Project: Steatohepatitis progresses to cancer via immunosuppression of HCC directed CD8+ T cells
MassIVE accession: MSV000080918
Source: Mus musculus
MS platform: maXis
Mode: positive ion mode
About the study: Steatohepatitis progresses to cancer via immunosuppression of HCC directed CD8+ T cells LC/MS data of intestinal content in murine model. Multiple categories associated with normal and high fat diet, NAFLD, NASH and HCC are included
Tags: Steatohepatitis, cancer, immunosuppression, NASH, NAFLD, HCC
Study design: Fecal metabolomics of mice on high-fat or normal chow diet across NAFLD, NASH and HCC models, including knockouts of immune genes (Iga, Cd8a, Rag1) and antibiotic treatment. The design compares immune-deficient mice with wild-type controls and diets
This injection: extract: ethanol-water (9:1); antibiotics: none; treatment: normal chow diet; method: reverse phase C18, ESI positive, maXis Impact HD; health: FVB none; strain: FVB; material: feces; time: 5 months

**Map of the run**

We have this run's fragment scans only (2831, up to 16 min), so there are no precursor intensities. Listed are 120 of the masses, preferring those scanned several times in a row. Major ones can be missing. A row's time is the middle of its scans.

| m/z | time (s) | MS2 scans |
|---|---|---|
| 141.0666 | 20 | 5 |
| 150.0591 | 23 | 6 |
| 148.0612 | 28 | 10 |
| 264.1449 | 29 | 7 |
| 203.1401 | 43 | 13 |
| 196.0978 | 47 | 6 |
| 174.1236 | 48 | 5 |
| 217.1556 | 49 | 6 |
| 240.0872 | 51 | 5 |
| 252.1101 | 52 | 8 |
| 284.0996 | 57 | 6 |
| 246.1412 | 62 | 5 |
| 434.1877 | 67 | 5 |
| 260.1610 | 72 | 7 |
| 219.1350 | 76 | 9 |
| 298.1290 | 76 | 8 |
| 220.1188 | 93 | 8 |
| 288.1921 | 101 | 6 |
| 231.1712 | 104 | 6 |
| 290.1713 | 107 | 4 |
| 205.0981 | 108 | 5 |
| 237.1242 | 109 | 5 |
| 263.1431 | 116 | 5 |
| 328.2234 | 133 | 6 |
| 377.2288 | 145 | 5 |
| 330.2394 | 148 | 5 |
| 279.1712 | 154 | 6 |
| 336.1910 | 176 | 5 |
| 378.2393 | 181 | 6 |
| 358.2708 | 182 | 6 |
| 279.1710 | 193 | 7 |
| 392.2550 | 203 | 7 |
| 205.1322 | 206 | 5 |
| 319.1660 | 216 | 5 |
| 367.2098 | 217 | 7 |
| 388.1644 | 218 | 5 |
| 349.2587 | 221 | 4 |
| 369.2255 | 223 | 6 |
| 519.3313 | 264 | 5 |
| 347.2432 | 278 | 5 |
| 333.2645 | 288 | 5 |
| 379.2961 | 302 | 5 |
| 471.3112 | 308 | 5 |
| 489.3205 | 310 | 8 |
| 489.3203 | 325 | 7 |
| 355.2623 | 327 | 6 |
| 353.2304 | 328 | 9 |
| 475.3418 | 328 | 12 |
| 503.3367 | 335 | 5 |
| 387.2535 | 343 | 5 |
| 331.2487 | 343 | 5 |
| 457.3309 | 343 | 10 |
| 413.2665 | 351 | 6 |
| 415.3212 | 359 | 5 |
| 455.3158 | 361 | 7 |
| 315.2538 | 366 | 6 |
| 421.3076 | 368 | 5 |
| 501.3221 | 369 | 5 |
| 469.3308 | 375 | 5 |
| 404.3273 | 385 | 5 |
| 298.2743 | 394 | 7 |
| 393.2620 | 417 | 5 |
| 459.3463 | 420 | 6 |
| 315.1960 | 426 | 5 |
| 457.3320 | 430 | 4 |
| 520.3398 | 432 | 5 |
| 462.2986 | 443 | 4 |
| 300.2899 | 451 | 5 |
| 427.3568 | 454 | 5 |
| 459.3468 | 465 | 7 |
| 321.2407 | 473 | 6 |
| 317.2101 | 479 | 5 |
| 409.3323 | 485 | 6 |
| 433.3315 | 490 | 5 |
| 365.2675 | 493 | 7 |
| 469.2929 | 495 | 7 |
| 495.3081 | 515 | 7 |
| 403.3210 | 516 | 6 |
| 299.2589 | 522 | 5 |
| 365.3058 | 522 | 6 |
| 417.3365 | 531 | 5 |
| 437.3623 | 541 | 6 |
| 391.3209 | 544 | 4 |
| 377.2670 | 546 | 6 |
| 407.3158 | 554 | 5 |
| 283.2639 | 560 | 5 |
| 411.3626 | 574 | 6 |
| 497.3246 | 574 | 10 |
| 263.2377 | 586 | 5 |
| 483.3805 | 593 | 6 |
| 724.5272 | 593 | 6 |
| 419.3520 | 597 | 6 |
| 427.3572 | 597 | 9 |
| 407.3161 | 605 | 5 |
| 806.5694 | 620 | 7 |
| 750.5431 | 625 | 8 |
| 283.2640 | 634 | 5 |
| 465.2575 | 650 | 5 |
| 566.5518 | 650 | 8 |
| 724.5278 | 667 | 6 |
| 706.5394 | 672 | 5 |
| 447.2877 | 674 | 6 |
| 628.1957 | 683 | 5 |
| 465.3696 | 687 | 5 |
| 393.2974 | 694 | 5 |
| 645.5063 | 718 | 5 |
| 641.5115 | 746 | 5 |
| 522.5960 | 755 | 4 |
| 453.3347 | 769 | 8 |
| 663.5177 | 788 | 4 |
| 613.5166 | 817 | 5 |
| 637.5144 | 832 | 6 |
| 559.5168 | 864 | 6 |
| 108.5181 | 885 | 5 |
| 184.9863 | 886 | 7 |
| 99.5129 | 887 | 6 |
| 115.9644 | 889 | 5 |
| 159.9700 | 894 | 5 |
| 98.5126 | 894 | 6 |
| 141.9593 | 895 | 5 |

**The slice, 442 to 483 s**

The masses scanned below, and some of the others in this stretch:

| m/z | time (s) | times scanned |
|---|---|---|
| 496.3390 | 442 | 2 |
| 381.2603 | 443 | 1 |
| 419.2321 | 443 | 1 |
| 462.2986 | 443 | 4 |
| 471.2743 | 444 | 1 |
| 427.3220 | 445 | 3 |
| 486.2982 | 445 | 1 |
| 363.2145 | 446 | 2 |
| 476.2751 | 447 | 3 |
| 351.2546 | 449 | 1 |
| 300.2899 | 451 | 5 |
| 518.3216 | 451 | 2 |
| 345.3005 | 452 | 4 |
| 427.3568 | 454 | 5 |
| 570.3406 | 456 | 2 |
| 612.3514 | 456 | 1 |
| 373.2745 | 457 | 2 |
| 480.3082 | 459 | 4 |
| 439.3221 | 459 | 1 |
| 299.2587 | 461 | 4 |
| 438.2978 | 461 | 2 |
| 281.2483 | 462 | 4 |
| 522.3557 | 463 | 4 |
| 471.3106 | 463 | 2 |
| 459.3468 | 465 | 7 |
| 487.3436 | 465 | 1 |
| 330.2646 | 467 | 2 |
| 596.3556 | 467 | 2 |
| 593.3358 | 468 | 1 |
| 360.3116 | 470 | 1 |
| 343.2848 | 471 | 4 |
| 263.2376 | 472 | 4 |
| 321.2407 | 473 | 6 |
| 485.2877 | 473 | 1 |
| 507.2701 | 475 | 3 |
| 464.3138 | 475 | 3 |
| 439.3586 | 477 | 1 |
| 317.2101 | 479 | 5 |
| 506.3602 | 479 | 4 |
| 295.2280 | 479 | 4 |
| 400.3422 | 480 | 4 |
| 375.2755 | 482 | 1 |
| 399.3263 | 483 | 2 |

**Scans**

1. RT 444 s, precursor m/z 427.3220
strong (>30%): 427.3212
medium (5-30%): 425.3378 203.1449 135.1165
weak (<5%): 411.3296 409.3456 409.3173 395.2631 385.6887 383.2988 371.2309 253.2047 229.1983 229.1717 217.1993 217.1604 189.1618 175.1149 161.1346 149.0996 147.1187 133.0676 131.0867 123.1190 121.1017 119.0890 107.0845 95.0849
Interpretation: Best ion formula, uncertain: C28H43O3+.

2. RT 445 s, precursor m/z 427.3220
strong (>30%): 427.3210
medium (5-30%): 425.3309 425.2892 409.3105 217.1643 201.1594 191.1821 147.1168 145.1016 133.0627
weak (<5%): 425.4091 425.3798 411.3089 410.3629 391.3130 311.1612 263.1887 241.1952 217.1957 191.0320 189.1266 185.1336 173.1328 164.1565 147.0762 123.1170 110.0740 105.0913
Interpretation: Best ion formula, uncertain: C28H43O3+.

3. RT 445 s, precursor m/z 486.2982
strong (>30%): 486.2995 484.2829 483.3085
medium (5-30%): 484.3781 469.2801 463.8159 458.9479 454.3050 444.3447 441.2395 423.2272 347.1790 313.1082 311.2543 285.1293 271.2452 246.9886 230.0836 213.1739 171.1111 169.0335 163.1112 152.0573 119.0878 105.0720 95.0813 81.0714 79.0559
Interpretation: Best ion formula, uncertain: C25H45NO6P+. This ion alone may not settle the call.

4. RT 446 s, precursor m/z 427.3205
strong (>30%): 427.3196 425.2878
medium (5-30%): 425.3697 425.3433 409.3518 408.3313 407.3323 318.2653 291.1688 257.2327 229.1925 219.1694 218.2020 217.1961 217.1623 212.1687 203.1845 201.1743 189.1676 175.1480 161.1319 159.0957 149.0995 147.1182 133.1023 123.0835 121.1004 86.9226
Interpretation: By mass alone: 147.1182 C11H15+, 133.1023 C10H13+.

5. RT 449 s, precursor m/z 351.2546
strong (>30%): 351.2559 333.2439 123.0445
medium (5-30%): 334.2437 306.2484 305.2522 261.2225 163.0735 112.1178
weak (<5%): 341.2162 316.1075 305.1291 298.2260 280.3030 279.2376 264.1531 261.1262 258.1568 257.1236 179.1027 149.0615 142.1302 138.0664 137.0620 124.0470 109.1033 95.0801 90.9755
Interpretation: Losses from the precursor: H2O to 333.2439. Formula candidates: C21H35O4+ 0.80. If right, neutral C21H34O4, [M+H]+. Under C21H35O4+: fragment formulas: 333.2439 C21H33O3+, 261.2225 C18H29O+, 123.0445 C7H7O2+.

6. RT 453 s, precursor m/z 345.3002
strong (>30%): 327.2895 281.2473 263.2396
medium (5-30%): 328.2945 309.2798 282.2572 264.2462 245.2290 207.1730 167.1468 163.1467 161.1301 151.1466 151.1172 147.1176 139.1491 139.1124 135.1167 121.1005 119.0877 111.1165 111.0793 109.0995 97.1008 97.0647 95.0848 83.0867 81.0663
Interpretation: Likely formula C20H40O4 ([M+H]+, ion C20H41O4+). Confidence 0.96. Class: Fatty Acyls.
Peaks: m/z 327.2895 C20H39O3+ loss of H2O; m/z 309.2798 C20H37O2+ loss of 2 H2O; m/z 281.2473 C18H33O2+; m/z 263.2396 C18H31O+; m/z 245.2290 C18H29+; m/z 147.1176 C11H15+; m/z 139.1491 C10H19+; m/z 139.1124 C9H15O+; m/z 135.1167 C10H15+; m/z 111.1165 C8H15+; m/z 97.1008 C7H13+; m/z 97.0647 C6H9O+; m/z 83.0867 C6H11+

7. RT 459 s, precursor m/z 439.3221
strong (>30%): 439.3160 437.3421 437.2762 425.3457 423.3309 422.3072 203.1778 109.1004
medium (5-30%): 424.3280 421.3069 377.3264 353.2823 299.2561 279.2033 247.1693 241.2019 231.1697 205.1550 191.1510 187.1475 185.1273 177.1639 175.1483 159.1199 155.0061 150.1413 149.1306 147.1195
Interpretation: No confident match or formula.

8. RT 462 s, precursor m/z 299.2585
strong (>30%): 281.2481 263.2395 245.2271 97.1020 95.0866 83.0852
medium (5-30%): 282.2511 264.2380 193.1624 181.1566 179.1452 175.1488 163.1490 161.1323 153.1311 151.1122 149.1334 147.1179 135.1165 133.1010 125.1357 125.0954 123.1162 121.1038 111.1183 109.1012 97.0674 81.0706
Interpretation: Ion formula C18H35O3+; adduct and structure open. Confidence 1.00.
Peaks: m/z 281.2481 C18H33O2+ loss of H2O; m/z 263.2395 C18H31O+ loss of 2 H2O; m/z 245.2271 C18H29+ loss of 3 H2O; m/z 163.1490 C12H19+; m/z 161.1323 C12H17+; m/z 151.1122 C10H15O+; m/z 149.1334 C11H17+; m/z 147.1179 C11H15+; m/z 133.1010 C10H13+; m/z 111.1183 C8H15+; m/z 109.1012 C8H13+; m/z 97.1020 C7H13+; m/z 95.0866 C7H11+; m/z 83.0852 C6H11+; m/z 81.0706 C6H9+

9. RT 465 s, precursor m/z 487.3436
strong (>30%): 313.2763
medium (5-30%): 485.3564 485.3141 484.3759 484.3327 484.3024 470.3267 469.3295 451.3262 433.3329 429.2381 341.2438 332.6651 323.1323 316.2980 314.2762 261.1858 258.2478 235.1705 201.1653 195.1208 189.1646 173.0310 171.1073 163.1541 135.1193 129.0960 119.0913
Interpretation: Ion formula C30H47O5+; adduct and structure open. Confidence 0.93.
Peaks: m/z 433.3329 C27H45O4+ loss of C3H2O; m/z 313.2763 C19H37O3+; m/z 261.1858 C17H25O2+; m/z 235.1705 C15H23O2+; m/z 201.1653 C15H21+; m/z 189.1646 C14H21+
Chance of each structure: 0.25 Quillaic acid, CC1(C)CCC2(C(=O)O)C(O)CC3(C)C(=CCC4C5(C)CCC(O)C(C)(C=O)C5CCC43C)C2C1 as [M+H]+; 0.05 CC1(C)CCC2(C(=O)O)C(O)CC3(C)C(=CCC4C5(C)CC(O)C(O)C(C)(CO)C5CCC43C)C2C1 as [M+H-H2O]+; 0.70 not listed

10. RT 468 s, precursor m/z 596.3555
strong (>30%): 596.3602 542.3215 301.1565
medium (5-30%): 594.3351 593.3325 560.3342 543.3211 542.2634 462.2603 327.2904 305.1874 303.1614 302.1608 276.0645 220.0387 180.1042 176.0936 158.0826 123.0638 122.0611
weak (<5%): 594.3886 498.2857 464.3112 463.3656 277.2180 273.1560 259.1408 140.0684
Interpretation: By mass alone: 158.0826 C7H12NO3+, 122.0611 C7H8NO+.

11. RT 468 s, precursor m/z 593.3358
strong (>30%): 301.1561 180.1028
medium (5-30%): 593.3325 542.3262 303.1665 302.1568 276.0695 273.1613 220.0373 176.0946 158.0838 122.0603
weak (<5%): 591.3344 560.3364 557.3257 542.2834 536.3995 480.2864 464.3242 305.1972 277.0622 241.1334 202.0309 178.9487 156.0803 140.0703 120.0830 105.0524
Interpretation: Best ion formula, uncertain: C33H45N4O6+. Confidence 0.69. Class: Tetrapyrroles and derivatives.
Peaks: m/z 593.3325 precursor; m/z 303.1665 C12H23N4O5+; m/z 301.1561 C17H21N2O3+; m/z 273.1613 C16H21N2O2+; m/z 241.1334 C15H17N2O+; m/z 220.0373 C9H6N3O4+; m/z 180.1028 C10H14NO2+; m/z 176.0946 C10H12N2O+•; m/z 158.0838 C10H10N2+•; m/z 122.0603 C7H8NO+

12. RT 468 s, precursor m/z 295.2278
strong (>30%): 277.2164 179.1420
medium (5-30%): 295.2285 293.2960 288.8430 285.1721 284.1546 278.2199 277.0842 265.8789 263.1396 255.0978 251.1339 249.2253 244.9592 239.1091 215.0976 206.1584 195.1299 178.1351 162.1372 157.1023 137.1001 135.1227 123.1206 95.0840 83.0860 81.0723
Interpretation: Ion formula C18H31O3+; adduct and structure open. Much of the strong signal is not assigned to this ion.

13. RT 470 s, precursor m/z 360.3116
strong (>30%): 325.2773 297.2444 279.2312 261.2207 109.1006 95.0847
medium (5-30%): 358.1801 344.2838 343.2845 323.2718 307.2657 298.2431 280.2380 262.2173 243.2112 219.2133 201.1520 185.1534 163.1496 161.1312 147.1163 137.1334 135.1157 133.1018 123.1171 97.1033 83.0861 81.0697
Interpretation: Best ion formula, uncertain: C20H42NO4+. This scan alone may not settle the call.

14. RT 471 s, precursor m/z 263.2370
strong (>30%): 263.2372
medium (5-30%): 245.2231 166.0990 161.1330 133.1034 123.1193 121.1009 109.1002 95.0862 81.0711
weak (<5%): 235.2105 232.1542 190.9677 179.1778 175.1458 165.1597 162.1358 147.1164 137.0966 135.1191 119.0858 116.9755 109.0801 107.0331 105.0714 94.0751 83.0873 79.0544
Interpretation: Ion formula C18H31O+; adduct and structure open.

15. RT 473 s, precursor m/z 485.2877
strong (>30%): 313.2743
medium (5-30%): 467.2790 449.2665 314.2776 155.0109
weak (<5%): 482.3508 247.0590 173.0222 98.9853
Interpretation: LPG 16:0, C22H45O9P, [M+H]+ (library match). Compound class: lysophosphatidylglycerol.
Peaks: m/z 449.2665 C22H42O7P+ loss of 2 H2O; m/z 313.2743 C19H37O3+; m/z 247.0590 C6H16O8P+; m/z 173.0222 C3H10O6P+; m/z 155.0109 C3H8O5P+

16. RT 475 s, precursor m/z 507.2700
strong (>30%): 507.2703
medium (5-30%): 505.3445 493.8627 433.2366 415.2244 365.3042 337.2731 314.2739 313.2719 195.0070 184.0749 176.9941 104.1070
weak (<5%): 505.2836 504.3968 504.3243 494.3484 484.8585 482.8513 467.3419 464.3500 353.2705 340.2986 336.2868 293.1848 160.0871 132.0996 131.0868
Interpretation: Comes out with scan 15, and together they fit one molecule, C22H45O9P, as [M+H]+ there and [M+Na]+ here. Going by this scan only: By mass alone: 160.0871 C9H10N3+, 131.0868 C10H11+, 104.1070 C5H14NO+. Possible markers: 104.1070 (choline).

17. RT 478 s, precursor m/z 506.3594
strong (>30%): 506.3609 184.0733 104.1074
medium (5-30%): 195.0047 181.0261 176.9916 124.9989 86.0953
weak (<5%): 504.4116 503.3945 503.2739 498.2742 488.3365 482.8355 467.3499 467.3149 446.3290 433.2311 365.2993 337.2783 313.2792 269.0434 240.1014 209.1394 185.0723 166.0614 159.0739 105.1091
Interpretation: Likely formula C26H52NO6P ([M+H]+, ion C26H53NO6P+). This scan alone may not settle the call. Confidence 0.78.
Peaks: m/z 506.3609 precursor; m/z 467.3499 C24H52O6P+ loss of C2HN; m/z 337.2783 C24H35N+•; m/z 240.1014 C8H19NO5P+; m/z 184.0733 C5H15NO4P+; m/z 181.0261 C5H10O5P+; m/z 104.1074 C5H14NO+

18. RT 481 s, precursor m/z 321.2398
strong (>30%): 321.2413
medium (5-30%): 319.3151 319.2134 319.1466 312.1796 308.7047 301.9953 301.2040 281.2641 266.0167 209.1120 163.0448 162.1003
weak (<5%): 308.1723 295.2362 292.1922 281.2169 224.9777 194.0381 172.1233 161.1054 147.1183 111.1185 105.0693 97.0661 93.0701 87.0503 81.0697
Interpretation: Ion formula C18H34NaO3+; adduct and structure open. This ion alone may not settle the call.

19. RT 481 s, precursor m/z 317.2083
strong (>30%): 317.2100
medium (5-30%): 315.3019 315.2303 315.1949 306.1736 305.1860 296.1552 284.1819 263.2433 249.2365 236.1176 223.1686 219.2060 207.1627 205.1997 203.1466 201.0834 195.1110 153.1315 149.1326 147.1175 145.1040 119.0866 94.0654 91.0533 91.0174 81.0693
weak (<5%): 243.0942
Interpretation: Ion formula C18H30NaO3+; adduct and structure open. This ion alone may not settle the call.

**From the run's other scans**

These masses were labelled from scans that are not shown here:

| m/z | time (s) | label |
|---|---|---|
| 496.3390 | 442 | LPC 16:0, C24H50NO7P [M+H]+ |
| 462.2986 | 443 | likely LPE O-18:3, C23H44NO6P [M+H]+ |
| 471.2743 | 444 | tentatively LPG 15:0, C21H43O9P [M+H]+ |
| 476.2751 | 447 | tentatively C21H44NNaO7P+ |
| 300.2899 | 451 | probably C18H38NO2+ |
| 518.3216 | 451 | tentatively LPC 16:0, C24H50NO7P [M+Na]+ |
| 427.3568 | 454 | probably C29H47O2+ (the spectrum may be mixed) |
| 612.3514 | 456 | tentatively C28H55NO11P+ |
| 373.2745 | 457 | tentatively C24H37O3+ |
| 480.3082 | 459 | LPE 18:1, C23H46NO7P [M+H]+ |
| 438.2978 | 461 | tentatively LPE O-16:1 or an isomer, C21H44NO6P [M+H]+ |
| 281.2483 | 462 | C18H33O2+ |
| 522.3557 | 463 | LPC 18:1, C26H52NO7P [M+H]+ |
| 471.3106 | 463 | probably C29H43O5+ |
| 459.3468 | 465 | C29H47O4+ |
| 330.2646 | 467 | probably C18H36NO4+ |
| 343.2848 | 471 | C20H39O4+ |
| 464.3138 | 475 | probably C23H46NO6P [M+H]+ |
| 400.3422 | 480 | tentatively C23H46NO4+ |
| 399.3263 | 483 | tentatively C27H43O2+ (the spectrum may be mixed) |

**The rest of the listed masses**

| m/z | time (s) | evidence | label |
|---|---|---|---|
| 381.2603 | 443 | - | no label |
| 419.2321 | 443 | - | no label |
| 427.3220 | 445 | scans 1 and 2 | tentatively C28H43O3+ |
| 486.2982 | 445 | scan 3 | tentatively C25H45NO6P+ |
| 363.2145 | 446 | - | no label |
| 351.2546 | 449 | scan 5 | no label |
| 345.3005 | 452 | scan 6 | probably C20H40O4 [M+H]+ |
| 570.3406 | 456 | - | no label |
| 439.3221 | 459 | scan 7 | no label |
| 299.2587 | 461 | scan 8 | C18H35O3+ |
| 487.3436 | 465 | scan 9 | C30H47O5+ |
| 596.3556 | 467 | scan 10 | no label |
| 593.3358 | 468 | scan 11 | tentatively C33H45N4O6+ |
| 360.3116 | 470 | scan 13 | tentatively C20H42NO4+ |
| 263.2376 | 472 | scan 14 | probably C18H31O+ |
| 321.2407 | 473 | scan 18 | probably C18H34NaO3+ |
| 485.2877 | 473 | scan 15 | putatively LPG 16:0, C22H45O9P [M+H]+ |
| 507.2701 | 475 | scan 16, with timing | probably [M+Na]+ of the molecule that gives 485.2877 (putatively LPG 16:0) |
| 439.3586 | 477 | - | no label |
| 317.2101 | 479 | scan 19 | probably C18H30NaO3+ |
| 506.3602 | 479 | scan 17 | probably C26H52NO6P [M+H]+ |
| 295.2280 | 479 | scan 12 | probably C18H31O3+ (the spectrum may be mixed) |
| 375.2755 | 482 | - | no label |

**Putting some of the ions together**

- At 473 s, 2 masses probably come from one molecule, putatively LPG 16:0 (C22H45O9P): 485.2877 [M+H]+ and 507.2701 [M+Na]+.